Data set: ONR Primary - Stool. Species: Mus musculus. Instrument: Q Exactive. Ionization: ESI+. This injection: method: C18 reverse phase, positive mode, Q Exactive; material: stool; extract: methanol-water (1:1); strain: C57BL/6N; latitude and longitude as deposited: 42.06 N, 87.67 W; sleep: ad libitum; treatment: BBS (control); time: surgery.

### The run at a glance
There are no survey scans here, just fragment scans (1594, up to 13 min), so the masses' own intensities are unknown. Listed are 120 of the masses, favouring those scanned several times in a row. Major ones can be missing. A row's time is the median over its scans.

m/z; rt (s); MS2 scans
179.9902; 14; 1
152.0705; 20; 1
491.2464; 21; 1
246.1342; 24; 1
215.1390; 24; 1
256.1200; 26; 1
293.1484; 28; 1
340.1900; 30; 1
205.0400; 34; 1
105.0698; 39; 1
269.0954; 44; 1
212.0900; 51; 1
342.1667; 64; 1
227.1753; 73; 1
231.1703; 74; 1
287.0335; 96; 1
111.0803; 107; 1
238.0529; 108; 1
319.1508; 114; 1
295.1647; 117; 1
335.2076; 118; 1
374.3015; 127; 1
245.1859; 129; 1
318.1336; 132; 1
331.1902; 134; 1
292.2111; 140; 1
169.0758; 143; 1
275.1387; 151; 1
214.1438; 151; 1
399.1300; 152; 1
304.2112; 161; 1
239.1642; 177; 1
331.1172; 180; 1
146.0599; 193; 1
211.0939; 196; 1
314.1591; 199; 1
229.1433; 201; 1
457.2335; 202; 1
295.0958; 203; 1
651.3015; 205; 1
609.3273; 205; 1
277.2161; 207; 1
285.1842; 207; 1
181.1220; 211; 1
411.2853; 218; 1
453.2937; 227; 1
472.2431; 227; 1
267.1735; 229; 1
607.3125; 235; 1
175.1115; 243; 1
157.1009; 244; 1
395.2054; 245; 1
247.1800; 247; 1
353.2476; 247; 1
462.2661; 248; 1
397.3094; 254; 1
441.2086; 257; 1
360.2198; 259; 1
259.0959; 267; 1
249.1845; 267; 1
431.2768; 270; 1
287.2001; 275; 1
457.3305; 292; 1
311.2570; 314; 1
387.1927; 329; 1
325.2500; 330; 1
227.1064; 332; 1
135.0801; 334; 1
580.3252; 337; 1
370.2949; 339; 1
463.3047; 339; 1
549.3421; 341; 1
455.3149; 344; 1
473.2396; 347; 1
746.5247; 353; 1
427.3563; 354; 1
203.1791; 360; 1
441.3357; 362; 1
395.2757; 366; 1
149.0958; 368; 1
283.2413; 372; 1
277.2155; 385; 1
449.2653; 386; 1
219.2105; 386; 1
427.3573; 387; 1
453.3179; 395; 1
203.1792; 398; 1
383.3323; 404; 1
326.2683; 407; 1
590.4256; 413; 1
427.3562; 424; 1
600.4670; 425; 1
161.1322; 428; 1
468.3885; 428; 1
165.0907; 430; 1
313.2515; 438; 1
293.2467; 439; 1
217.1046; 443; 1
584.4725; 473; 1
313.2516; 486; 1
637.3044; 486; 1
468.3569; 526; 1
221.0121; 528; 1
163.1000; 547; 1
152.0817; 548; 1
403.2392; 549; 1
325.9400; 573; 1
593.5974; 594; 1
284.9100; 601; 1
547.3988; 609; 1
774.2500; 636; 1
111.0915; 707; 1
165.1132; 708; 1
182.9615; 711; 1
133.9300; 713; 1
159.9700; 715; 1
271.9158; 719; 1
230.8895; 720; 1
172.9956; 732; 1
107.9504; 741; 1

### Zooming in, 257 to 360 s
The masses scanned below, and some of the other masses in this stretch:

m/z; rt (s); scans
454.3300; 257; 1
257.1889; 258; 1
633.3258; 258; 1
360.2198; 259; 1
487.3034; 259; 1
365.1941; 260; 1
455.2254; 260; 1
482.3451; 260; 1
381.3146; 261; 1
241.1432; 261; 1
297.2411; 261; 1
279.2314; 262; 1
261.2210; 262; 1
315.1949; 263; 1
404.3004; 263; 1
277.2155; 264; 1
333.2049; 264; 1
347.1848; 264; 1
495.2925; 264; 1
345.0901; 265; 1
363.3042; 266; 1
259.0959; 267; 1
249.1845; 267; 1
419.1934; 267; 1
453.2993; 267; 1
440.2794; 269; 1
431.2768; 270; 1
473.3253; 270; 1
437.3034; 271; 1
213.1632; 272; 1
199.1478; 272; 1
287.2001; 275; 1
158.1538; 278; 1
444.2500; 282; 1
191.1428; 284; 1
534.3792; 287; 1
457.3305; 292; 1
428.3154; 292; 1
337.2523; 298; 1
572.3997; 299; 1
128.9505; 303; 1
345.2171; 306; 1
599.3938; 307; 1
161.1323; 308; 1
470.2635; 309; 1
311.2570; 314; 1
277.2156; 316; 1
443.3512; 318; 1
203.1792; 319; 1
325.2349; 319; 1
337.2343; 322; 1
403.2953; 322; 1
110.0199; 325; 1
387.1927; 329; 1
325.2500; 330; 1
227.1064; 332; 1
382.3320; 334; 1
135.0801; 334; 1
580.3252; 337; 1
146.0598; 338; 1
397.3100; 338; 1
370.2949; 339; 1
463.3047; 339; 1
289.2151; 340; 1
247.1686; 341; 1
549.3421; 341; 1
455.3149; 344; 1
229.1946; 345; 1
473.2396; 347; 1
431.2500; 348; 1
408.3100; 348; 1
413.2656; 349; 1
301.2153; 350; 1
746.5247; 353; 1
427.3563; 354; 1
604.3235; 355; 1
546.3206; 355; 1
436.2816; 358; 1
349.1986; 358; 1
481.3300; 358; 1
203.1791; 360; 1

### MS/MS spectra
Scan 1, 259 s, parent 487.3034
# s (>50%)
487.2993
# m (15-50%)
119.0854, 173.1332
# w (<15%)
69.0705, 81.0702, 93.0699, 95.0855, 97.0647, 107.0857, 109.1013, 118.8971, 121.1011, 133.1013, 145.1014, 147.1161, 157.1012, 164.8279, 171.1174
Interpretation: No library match. No confident formula. Small ions: 171.1174 C13H15+, 157.1012 C12H13+, 147.1161 C11H15+, 145.1014 C11H13+, 133.1013 C10H13+, 121.1011 C9H13+, 119.0854 C9H11+, 109.1013 C8H13+, 107.0857 C8H11+, 97.0647 C6H9O+, 95.0855 C7H11+, 93.0699 C7H9+, 81.0702 C6H9+, 69.0705 C5H9+.

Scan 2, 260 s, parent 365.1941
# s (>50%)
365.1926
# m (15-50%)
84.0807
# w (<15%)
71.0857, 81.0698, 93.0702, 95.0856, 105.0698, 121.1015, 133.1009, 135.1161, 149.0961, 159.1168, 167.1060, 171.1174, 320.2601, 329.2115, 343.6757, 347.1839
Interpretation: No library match. No confident formula. Losses from the precursor: H2O to 347.1839. Small ions: 171.1174 C13H15+, 159.1168 C12H15+, 149.0961 C10H13O+, 135.1161 C10H15+, 133.1009 C10H13+, 121.1015 C9H13+, 105.0698 C8H9+, 95.0856 C7H11+, 93.0702 C7H9+, 84.0807 C5H10N+, 81.0698 C6H9+, 71.0857 C5H11+.

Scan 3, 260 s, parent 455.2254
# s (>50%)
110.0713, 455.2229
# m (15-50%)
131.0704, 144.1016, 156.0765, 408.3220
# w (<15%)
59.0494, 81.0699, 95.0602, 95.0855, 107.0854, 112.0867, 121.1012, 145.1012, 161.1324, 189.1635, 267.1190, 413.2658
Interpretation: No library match. No confident formula. Small ions: 161.1324 C12H17+, 156.0765 C6H10N3O2+, 145.1012 C11H13+, 144.1016 C7H14NO2+, 131.0704 C6H11O3+, 121.1012 C9H13+, 112.0867 C5H10N3+, 110.0713 C5H8N3+, 107.0854 C8H11+, 95.0855 C7H11+, 95.0602 C5H7N2+, 81.0699 C6H9+, 59.0494 C3H7O+.

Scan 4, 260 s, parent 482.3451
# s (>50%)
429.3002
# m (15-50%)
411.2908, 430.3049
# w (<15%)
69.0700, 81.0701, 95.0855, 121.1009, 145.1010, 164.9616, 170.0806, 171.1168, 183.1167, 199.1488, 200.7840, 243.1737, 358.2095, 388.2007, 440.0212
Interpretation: Likely formula C27H44O6 ([M+NH4]+, ion C27H48NO6+). Likely class: Steroids and steroid derivatives.
Peak formulas, by exact mass:
  m/z 69.0700 C5H9+
  m/z 81.0701 C6H9+
  m/z 95.0855 C7H11+
  m/z 121.1009 C9H13+
  m/z 145.1010 C11H13+
  m/z 170.0806 C8H12NO3+
  m/z 171.1168 C13H15+
  m/z 183.1167 C14H15+
  m/z 199.1488 C15H19+
  m/z 243.1737 C17H23O+
  m/z 411.2908 C27H39O3+
  m/z 429.3002 C27H41O4+
Structure candidates for C27H44O6 [M+NH4]+, most likely first:
  Ecdysone, CC(C(O)CCC(C)(C)O)C1CCC2(O)C3=CC(=O)C4CC(O)C(O)CC4(C)C3CCC12C, p=13%
  CC(=CCCC(C)C1CCC2C3C(O)C(O)C4CC(O)CCC4(C)C3CC(O)C12C)C(=O)O, p=4%
  CC(CCCC(C)C1CCC2C3C(CCC12C)C1(C)CCC(O)(O)CC1=CC3(O)O)C(=O)O, p=3%
  something else, p=80%

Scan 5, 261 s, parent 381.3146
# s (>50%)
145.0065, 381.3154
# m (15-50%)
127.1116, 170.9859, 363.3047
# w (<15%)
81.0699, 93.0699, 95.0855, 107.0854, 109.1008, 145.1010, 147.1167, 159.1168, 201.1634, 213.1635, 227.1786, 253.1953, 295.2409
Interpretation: The ion is C27H41O+.

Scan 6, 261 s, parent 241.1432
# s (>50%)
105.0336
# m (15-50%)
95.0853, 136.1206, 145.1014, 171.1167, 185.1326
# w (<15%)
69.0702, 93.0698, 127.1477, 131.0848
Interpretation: Ion formula probably C13H21O4+. This scan alone may not settle the call.
Peak formulas, by exact mass:
  m/z 69.0702 C5H9+
  m/z 93.0698 C7H9+
  m/z 95.0853 C7H11+
  m/z 105.0336 C7H5O+
  m/z 127.1477 C9H19+
  m/z 131.0848 C10H11+
  m/z 145.1014 C11H13+
Structure candidates for C13H20O4 [M+H]+, most likely first:
  CC12CCC(O)C(CCC(=O)O)C1CCC2=O, p=16%
  C=CC1OC1(C)C1C(OC)C(O)CCC12CO2, p=4%
  C=C1C(OCOC)CC2=CC(O)C(O)CC12C, p=3%
  something else, p=77%

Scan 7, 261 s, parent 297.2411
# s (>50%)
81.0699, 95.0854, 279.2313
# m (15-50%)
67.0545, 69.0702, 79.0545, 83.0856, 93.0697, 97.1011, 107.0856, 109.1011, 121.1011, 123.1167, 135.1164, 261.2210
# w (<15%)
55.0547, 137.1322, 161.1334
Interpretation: The ion is C18H33O3+.
Peak formulas, by exact mass:
  m/z 55.0547 C4H7+
  m/z 67.0545 C5H7+
  m/z 69.0702 C5H9+
  m/z 79.0545 C6H7+
  m/z 81.0699 C6H9+
  m/z 83.0856 C6H11+
  m/z 93.0697 C7H9+
  m/z 95.0854 C7H11+
  m/z 97.1011 C7H13+
  m/z 107.0856 C8H11+
  m/z 109.1011 C8H13+
  m/z 121.1011 C9H13+
  m/z 123.1167 C9H15+
  m/z 135.1164 C10H15+
  m/z 137.1322 C10H17+
  m/z 261.2210 C18H29O+
  m/z 279.2313 C18H31O2+

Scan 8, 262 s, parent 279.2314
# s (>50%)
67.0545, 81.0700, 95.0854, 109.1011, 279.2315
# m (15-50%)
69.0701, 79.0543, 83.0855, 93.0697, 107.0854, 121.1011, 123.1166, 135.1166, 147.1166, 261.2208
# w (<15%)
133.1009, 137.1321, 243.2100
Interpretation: The ion is C18H31O2+. Likely class: Fatty Acyls.
Peak formulas, by exact mass:
  m/z 67.0545 C5H7+
  m/z 69.0701 C5H9+
  m/z 79.0543 C6H7+
  m/z 81.0700 C6H9+
  m/z 83.0855 C6H11+
  m/z 93.0697 C7H9+
  m/z 95.0854 C7H11+
  m/z 107.0854 C8H11+
  m/z 109.1011 C8H13+
  m/z 121.1011 C9H13+
  m/z 123.1166 C9H15+
  m/z 133.1009 C10H13+
  m/z 135.1166 C10H15+
  m/z 137.1321 C10H17+
  m/z 147.1166 C11H15+
  m/z 243.2100 C18H27+
  m/z 261.2208 C18H29O+
  m/z 279.2315 precursor

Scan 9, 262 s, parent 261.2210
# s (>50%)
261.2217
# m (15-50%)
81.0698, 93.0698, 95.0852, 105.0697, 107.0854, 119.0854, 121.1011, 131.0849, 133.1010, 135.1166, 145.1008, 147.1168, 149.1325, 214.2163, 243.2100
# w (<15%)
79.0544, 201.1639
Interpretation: The ion is C18H29O+.
Peak formulas, by exact mass:
  m/z 79.0544 C6H7+
  m/z 81.0698 C6H9+
  m/z 93.0698 C7H9+
  m/z 95.0852 C7H11+
  m/z 105.0697 C8H9+
  m/z 107.0854 C8H11+
  m/z 119.0854 C9H11+
  m/z 121.1011 C9H13+
  m/z 131.0849 C10H11+
  m/z 133.1010 C10H13+
  m/z 135.1166 C10H15+
  m/z 145.1008 C11H13+
  m/z 147.1168 C11H15+
  m/z 149.1325 C11H17+
  m/z 201.1639 C15H21+
  m/z 243.2100 C18H27+
  m/z 261.2217 precursor

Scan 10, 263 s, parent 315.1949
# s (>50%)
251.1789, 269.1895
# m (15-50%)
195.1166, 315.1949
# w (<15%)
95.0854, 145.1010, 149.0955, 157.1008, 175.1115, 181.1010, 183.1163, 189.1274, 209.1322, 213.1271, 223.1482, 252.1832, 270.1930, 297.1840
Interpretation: The ion is C20H27O3+. Likely class: Prenol lipids.
Peak formulas, by exact mass:
  m/z 95.0854 C7H11+
  m/z 145.1010 C11H13+
  m/z 149.0955 C10H13O+
  m/z 157.1008 C12H13+
  m/z 175.1115 C12H15O+
  m/z 181.1010 C14H13+
  m/z 183.1163 C14H15+
  m/z 189.1274 C13H17O+
  m/z 195.1166 C15H15+
  m/z 209.1322 C16H17+
  m/z 213.1271 C15H17O+
  m/z 223.1482 C17H19+
  m/z 251.1789 C19H23+
  m/z 269.1895 C19H25O+
  m/z 297.1840 C20H25O2+
  m/z 315.1949 precursor

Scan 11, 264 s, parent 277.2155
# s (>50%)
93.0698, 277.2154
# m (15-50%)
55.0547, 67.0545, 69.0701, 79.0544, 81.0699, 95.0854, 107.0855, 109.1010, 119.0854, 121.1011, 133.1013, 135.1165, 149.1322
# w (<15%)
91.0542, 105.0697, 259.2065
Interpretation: The ion is C18H29O2+.
Peak formulas, by exact mass:
  m/z 55.0547 C4H7+
  m/z 67.0545 C5H7+
  m/z 69.0701 C5H9+
  m/z 79.0544 C6H7+
  m/z 81.0699 C6H9+
  m/z 91.0542 C7H7+
  m/z 93.0698 C7H9+
  m/z 95.0854 C7H11+
  m/z 105.0697 C8H9+
  m/z 107.0855 C8H11+
  m/z 109.1010 C8H13+
  m/z 119.0854 C9H11+
  m/z 121.1011 C9H13+
  m/z 133.1013 C10H13+
  m/z 135.1165 C10H15+
  m/z 149.1322 C11H17+
  m/z 259.2065 C18H27O+
  m/z 277.2154 precursor

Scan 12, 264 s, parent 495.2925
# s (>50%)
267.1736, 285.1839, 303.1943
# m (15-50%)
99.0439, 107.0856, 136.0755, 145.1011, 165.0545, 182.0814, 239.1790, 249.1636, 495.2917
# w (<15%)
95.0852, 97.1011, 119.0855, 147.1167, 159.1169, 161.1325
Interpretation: Ion formula probably C27H43O8+. This scan alone may not settle the call.
Peak formulas, by exact mass:
  m/z 95.0852 C7H11+
  m/z 97.1011 C7H13+
  m/z 99.0439 C5H7O2+
  m/z 107.0856 C8H11+
  m/z 119.0855 C9H11+
  m/z 145.1011 C11H13+
  m/z 147.1167 C11H15+
  m/z 159.1169 C12H15+
  m/z 161.1325 C12H17+
  m/z 165.0545 C9H9O3+
  m/z 239.1790 C18H23+
  m/z 249.1636 C19H21+
  m/z 267.1736 C19H23O+
  m/z 285.1839 C19H25O2+
  m/z 303.1943 C19H27O3+
  m/z 495.2917 precursor

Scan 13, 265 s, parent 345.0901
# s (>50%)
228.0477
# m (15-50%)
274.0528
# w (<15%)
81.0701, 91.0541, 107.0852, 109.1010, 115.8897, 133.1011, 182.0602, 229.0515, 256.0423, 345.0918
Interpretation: Likely formula C17H16N2O4S ([M+H]+, ion C17H17N2O4S+). This scan alone may not settle the call.
Peak formulas, by exact mass:
  m/z 228.0477 C13H10NOS+
  m/z 274.0528 C14H12NO3S+
  m/z 345.0918 precursor

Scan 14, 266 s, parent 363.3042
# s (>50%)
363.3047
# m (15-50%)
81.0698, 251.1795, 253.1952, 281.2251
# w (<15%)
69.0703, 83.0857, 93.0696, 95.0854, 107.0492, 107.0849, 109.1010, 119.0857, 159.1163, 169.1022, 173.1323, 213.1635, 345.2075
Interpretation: Likely formula C27H42O2 ([M+H-2H2O]+, ion C27H39+).
Peak formulas, by exact mass:
  m/z 69.0703 C5H9+
  m/z 81.0698 C6H9+
  m/z 83.0857 C6H11+
  m/z 93.0696 C7H9+
  m/z 95.0854 C7H11+
  m/z 107.0849 C8H11+
  m/z 109.1010 C8H13+
  m/z 119.0857 C9H11+
  m/z 159.1163 C12H15+
  m/z 173.1323 C13H17+
  m/z 213.1635 C16H21+
  m/z 251.1795 C19H23+
  m/z 253.1952 C19H25+
  m/z 281.2251 C21H29+
  m/z 363.3047 precursor
Structure candidates for C27H42O2 [M+H-2H2O]+, most likely first:
  CC(C)=CC(O)CC(C)C1CC=C2C3=C(CCC21C)C1(C)CCC(O)CC1CC3 (in silico), p=8%
  CC(CC=CC(C)(C)O)C1CCC2C3=CC=C4CC(O)CCC4(C)C3CCC21C (in silico), p=4%
  something else, p=88%

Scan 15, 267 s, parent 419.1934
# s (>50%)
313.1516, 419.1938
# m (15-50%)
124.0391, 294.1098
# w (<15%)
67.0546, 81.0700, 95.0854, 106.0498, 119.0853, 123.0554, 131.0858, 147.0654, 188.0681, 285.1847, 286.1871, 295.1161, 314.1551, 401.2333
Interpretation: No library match. Formula candidates: C23H28N2NaO4+, score 0.11. Small ions: 124.0391 C6H6NO2+, 123.0554 C6H7N2O+.

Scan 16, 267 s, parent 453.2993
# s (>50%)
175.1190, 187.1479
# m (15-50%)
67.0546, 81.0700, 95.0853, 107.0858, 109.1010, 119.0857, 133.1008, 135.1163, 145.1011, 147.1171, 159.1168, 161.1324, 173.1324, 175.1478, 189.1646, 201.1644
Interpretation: The ion is C29H41O4+. Another ion of the same compound would help confirm this.
Peak formulas, by exact mass:
  m/z 67.0546 C5H7+
  m/z 81.0700 C6H9+
  m/z 95.0853 C7H11+
  m/z 107.0858 C8H11+
  m/z 109.1010 C8H13+
  m/z 119.0857 C9H11+
  m/z 133.1008 C10H13+
  m/z 135.1163 C10H15+
  m/z 145.1011 C11H13+
  m/z 147.1171 C11H15+
  m/z 159.1168 C12H15+
  m/z 161.1324 C12H17+
  m/z 173.1324 C13H17+
  m/z 175.1478 C13H19+
  m/z 187.1479 C14H19+
  m/z 201.1644 C15H21+

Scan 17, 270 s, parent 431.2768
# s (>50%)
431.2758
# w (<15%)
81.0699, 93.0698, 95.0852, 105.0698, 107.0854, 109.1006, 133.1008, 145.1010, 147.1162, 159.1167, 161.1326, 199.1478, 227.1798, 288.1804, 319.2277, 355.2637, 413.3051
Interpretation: Likely formula C24H40O5 ([M+Na]+, ion C24H40NaO5+). Likely class: Steroids and steroid derivatives.
Peak formulas, by exact mass:
  m/z 81.0699 C6H9+
  m/z 93.0698 C7H9+
  m/z 95.0852 C7H11+
  m/z 105.0698 C8H9+
  m/z 107.0854 C8H11+
  m/z 109.1006 C8H13+
  m/z 133.1008 C10H13+
  m/z 145.1010 C11H13+
  m/z 147.1162 C11H15+
  m/z 159.1167 C12H15+
  m/z 161.1326 C12H17+
  m/z 199.1478 C15H19+
  m/z 227.1798 C17H23+
  m/z 319.2277 C20H31O3+
  m/z 355.2637 C24H35O2+
  m/z 431.2758 precursor
Structure candidates for C24H40O5 [M+Na]+, most likely first:
  cholic acid, CC(CCC(=O)O)C1CCC2C3C(O)CC4CC(O)CCC4(C)C3CC(O)C12C, p=22%
  CC(C(=O)OCCO)C1CCC2C3C(O)CC4CC(O)CCC4(C)C3CCC12C, p=5%
  3alpha,11beta,12beta-Trihydroxy-5beta-cholan-24-oic Acid, CC(CCC(=O)O)C1CCC2C3CCC4CC(O)CCC4(C)C3C(O)C(O)C12C, p=4%
  6a,12a-Dihydroxylithocholic acid, CC(CCC(=O)O)C1CCC2C3CC(O)C4CC(O)CCC4(C)C3CC(O)C12C, p=4%
  1,3,12-Trihydroxycholan-24-oic acid, CC(CCC(=O)O)C1CCC2C3CCC4CC(O)CC(O)C4(C)C3CC(O)C12C, p=3%
  something else, p=62%

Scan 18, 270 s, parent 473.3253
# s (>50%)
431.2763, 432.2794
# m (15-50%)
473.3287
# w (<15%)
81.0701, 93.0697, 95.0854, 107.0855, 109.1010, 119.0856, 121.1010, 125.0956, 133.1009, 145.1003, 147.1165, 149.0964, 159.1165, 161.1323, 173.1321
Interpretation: Likely formula C29H44O5 ([M+H]+, ion C29H45O5+).

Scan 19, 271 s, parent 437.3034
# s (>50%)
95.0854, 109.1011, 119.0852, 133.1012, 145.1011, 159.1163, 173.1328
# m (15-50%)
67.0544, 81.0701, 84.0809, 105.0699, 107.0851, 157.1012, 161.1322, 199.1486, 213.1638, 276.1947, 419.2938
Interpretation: Appears at about the same time as scan 18, and the two masses fit one molecule, C29H44O5, as [M+H]+ there and [M+H-2H2O]+ here. Without that clue: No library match. Formula candidates: C21H45N2O5S+, score 0.12. Losses from the precursor: H2O to 419.2938. Small ions: 173.1328 C13H17+, 161.1322 C12H17+, 159.1163 C12H15+, 157.1012 C12H13+, 145.1011 C11H13+, 133.1012 C10H13+, 119.0852 C9H11+, 109.1011 C8H13+, 107.0851 C8H11+, 105.0699 C8H9+, 95.0854 C7H11+, 84.0809 C5H10N+, 81.0701 C6H9+, 67.0544 C5H7+.

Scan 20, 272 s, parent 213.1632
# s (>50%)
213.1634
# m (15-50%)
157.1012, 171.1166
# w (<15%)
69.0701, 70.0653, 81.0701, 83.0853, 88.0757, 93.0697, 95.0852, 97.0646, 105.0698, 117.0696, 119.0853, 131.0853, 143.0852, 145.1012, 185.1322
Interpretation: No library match. No confident formula. Losses from the precursor: C2H4 to 185.1322, C3H6 to 171.1166, C4H8 to 157.1012, C5H8 to 145.1012. Small ions: 171.1166 C13H15+, 157.1012 C12H13+, 145.1012 C11H13+, 143.0852 C11H11+, 131.0853 C10H11+, 119.0853 C9H11+, 117.0696 C9H9+, 105.0698 C8H9+, 95.0852 C7H11+, 93.0697 C7H9+, 83.0853 C6H11+, 81.0701 C6H9+, 69.0701 C5H9+.

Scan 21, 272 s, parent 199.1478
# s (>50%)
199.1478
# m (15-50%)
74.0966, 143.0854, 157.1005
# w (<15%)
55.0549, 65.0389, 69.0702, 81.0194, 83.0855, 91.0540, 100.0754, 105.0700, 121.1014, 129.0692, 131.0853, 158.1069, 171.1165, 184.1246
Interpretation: Ion formula probably C15H19+.
Peak formulas, by exact mass:
  m/z 55.0549 C4H7+
  m/z 69.0702 C5H9+
  m/z 83.0855 C6H11+
  m/z 91.0540 C7H7+
  m/z 105.0700 C8H9+
  m/z 121.1014 C9H13+
  m/z 129.0692 C10H9+
  m/z 131.0853 C10H11+
  m/z 143.0854 C11H11+
  m/z 157.1005 C12H13+
  m/z 171.1165 C13H15+
  m/z 199.1478 precursor

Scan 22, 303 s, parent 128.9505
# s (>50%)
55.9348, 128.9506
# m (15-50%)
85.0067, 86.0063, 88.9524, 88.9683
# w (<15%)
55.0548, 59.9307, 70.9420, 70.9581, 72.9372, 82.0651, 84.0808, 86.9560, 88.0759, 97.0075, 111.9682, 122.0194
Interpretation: Likely inorganic or metal-containing ion.

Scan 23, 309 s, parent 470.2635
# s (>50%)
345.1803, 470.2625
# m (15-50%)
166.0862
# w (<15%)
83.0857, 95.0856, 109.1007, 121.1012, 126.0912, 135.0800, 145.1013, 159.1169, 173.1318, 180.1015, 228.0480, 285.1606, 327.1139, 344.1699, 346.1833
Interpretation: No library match. No confident formula. Small ions: 173.1318 C13H17+, 159.1169 C12H15+, 145.1013 C11H13+, 126.0912 C7H12NO+, 121.1012 C9H13+, 109.1007 C8H13+, 95.0856 C7H11+, 83.0857 C6H11+.

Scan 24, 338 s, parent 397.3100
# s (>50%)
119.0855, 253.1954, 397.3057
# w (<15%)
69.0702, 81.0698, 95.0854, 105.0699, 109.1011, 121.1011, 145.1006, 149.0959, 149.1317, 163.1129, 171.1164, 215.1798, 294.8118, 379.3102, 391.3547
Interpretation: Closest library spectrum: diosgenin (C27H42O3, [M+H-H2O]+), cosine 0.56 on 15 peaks; too weak to name it. Formula candidates: C27H41O2+, score 0.74. Under C27H41O2+: peaks explained: 253.1954 C19H25+, 215.1798 C16H23+, 171.1164 C13H15+, 149.1317 C11H17+, 149.0959 C10H13O+, 145.1006 C11H13+, 121.1011 C9H13+, 119.0855 C9H11+, 109.1011 C8H13+, 105.0699 C8H9+, 95.0854 C7H11+, 81.0698 C6H9+, 69.0702 C5H9+.

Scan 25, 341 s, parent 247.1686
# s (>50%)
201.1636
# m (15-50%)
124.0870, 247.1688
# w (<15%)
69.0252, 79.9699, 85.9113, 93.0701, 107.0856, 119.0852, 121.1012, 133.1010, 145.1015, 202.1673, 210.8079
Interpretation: Likely formula C16H22O2 ([M+H]+, ion C16H23O2+).
Peak formulas, by exact mass:
  m/z 93.0701 C7H9+
  m/z 107.0856 C8H11+
  m/z 119.0852 C9H11+
  m/z 121.1012 C9H13+
  m/z 133.1010 C10H13+
  m/z 145.1015 C11H13+
  m/z 201.1636 C15H21+
  m/z 247.1688 precursor
Structure candidates for C16H22O2 [M+H]+, most likely first:
  2-[4-[(1R,2R)-2-methylcyclohexyl]phenyl]propanoic acid, CC(C(=O)O)c1ccc(C2CCCCC2C)cc1, p=12%
  something else, p=88%

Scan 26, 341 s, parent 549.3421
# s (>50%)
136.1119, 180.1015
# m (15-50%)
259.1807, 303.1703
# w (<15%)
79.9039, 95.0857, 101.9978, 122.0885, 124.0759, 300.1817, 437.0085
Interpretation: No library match. No confident formula. Small ions: 136.1119 C9H14N+, 124.0759 C7H10NO+, 95.0857 C7H11+.

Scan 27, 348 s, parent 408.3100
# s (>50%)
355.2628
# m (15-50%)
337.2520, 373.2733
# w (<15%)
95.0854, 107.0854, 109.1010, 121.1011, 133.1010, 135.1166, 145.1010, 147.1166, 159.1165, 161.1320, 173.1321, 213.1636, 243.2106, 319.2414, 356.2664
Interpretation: Tentatively 7alpha-hydroxy-3-oxo-5beta-cholan-24-oate, CC(CCC(=O)O)C1CCC2C3C(O)CC4CC(=O)CCC4(C)C3CCC12C or a related isomer (C24H38O4, [M+NH4]+). Likely class: Steroids and steroid derivatives.
Peak formulas, by exact mass:
  m/z 95.0854 C7H11+
  m/z 107.0854 C8H11+
  m/z 109.1010 C8H13+
  m/z 121.1011 C9H13+
  m/z 133.1010 C10H13+
  m/z 135.1166 C10H15+
  m/z 145.1010 C11H13+
  m/z 147.1166 C11H15+
  m/z 159.1165 C12H15+
  m/z 161.1320 C12H17+
  m/z 173.1321 C13H17+
  m/z 213.1636 C16H21+
  m/z 243.2106 C18H27+
  m/z 319.2414 C24H31+
  m/z 337.2520 C24H33O+
  m/z 355.2628 C24H35O2+
  m/z 373.2733 C24H37O3+

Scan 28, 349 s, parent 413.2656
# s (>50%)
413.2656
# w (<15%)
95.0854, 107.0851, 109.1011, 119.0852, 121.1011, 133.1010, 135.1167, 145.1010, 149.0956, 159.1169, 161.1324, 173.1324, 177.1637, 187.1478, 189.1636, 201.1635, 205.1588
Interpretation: Appears at about the same time as scan 27, and together they fit one molecule, C24H38O4, as [M+NH4]+ there and [M+Na]+ here. Tentatively 7alpha-hydroxy-3-oxo-5beta-cholan-24-oate, CC(CCC(=O)O)C1CCC2C3C(O)CC4CC(=O)CCC4(C)C3CCC12C or a related isomer (C24H38O4, [M+Na]+). Likely class: Steroids and steroid derivatives. Another ion of the same compound would help confirm this.
Peak formulas, by exact mass:
  m/z 95.0854 C7H11+
  m/z 107.0851 C8H11+
  m/z 109.1011 C8H13+
  m/z 119.0852 C9H11+
  m/z 121.1011 C9H13+
  m/z 133.1010 C10H13+
  m/z 135.1167 C10H15+
  m/z 145.1010 C11H13+
  m/z 149.0956 C10H13O+
  m/z 159.1169 C12H15+
  m/z 161.1324 C12H17+
  m/z 173.1324 C13H17+
  m/z 177.1637 C13H21+
  m/z 187.1478 C14H19+
  m/z 189.1636 C14H21+
  m/z 201.1635 C15H21+
  m/z 205.1588 C14H21O+
  m/z 413.2656 precursor

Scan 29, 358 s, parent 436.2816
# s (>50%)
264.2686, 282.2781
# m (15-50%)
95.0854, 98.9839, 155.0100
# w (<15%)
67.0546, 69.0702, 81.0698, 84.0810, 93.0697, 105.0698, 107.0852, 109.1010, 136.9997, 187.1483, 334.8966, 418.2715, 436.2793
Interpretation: A weak lead: LPE O-16:2, C21H42NO6P, [M+H]+.
Peak formulas, by exact mass:
  m/z 67.0546 C5H7+
  m/z 69.0702 C5H9+
  m/z 81.0698 C6H9+
  m/z 84.0810 C5H10N+
  m/z 93.0697 C7H9+
  m/z 95.0854 C7H11+
  m/z 98.9839 H4O4P+
  m/z 105.0698 C8H9+
  m/z 107.0852 C8H11+
  m/z 109.1010 C8H13+
  m/z 136.9997 C3H6O4P+
  m/z 155.0100 C3H8O5P+
  m/z 187.1483 C14H19+
  m/z 264.2686 C18H34N+
  m/z 282.2781 C18H36NO+
  m/z 418.2715 C21H41NO5P+
  m/z 436.2793 precursor

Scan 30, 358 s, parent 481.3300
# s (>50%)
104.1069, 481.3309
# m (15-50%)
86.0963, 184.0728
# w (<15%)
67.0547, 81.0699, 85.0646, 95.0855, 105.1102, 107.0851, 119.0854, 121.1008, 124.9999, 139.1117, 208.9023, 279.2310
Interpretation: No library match. No confident formula. Small ions: 139.1117 C9H15O+, 104.1069 C5H14NO+, 95.0855 C7H11+, 86.0963 C5H12N+, 81.0699 C6H9+.

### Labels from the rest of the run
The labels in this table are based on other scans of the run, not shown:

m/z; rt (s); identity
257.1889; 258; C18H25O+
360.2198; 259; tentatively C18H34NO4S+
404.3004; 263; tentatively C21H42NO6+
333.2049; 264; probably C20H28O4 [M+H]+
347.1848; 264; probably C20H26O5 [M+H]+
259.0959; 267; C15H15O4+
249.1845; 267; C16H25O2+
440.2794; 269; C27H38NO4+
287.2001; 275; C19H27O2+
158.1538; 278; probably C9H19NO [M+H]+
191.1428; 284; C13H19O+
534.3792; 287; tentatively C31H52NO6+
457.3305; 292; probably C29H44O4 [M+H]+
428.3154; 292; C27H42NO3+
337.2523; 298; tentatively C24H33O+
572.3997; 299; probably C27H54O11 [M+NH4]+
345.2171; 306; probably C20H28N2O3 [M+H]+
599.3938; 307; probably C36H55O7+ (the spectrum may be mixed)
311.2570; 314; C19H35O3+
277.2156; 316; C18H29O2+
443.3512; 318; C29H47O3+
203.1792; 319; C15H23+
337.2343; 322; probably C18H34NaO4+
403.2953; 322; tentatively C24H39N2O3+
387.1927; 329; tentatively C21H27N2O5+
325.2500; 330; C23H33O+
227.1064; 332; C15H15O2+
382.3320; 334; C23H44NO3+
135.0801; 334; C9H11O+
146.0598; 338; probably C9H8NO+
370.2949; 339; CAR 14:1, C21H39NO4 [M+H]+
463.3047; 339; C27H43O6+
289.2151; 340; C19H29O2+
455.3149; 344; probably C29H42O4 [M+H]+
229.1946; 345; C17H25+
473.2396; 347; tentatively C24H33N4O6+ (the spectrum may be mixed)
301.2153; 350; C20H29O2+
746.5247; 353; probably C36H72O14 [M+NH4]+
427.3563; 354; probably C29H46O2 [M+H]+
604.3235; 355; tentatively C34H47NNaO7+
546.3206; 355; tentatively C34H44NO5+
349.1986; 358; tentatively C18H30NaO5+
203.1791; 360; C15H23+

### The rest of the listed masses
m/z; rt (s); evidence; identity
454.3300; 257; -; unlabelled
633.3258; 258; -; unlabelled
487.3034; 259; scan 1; unlabelled
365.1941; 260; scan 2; unlabelled
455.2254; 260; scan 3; unlabelled
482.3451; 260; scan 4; probably C27H44O6 [M+NH4]+
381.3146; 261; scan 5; probably C27H41O+
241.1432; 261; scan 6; tentatively C13H21O4+
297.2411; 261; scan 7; C18H33O3+
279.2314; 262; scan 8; C18H31O2+
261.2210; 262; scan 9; C18H29O+
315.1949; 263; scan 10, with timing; probably [M+H-H2O]+ of the molecule that gives 333.2049 (C20H28O4)
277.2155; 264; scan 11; C18H29O2+
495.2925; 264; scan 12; tentatively C27H43O8+
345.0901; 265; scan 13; probably C17H16N2O4S [M+H]+
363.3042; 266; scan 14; probably C27H42O2 [M+H-2H2O]+
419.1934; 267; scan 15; unlabelled
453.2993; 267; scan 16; probably C29H41O4+
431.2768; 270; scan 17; probably C24H40O5 [M+Na]+
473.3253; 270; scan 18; probably C29H44O5 [M+H]+
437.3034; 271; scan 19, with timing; probably [M+H-2H2O]+ of the molecule that gives 473.3253 (C29H44O5)
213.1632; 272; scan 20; unlabelled
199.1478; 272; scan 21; tentatively C15H19+
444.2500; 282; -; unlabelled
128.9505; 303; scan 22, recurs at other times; probably an inorganic or metal-containing ion (perhaps background, or a peak's tail)
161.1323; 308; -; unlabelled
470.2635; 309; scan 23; unlabelled
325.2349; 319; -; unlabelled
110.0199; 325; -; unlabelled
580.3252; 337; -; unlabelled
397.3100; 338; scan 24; unlabelled
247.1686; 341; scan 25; probably C16H22O2 [M+H]+
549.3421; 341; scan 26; unlabelled
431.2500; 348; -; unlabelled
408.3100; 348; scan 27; tentatively 7alpha-hydroxy-3-oxo-5beta-cholan-24-oate or an isomer, C24H38O4 [M+NH4]+
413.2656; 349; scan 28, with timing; probably [M+Na]+ of the molecule that gives 408.3100 (tentatively 7alpha-hydroxy-3-oxo-5beta-cholan-24-oate or an isomer)
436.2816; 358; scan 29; tentatively LPE O-16:2, C21H42NO6P [M+H]+
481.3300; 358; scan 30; unlabelled

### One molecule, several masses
- At 264 s, 2 masses probably come from one molecule, C20H28O4: 333.2049 [M+H]+ and 315.1949 [M+H-H2O]+.
- At 270 s, 2 masses probably come from one molecule, C29H44O5: 473.3253 [M+H]+ and 437.3034 [M+H-2H2O]+.
- At 348 s, 2 masses probably come from one molecule, tentatively 7alpha-hydroxy-3-oxo-5beta-cholan-24-oate or an isomer (C24H38O4): 408.3100 [M+NH4]+ and 413.2656 [M+Na]+.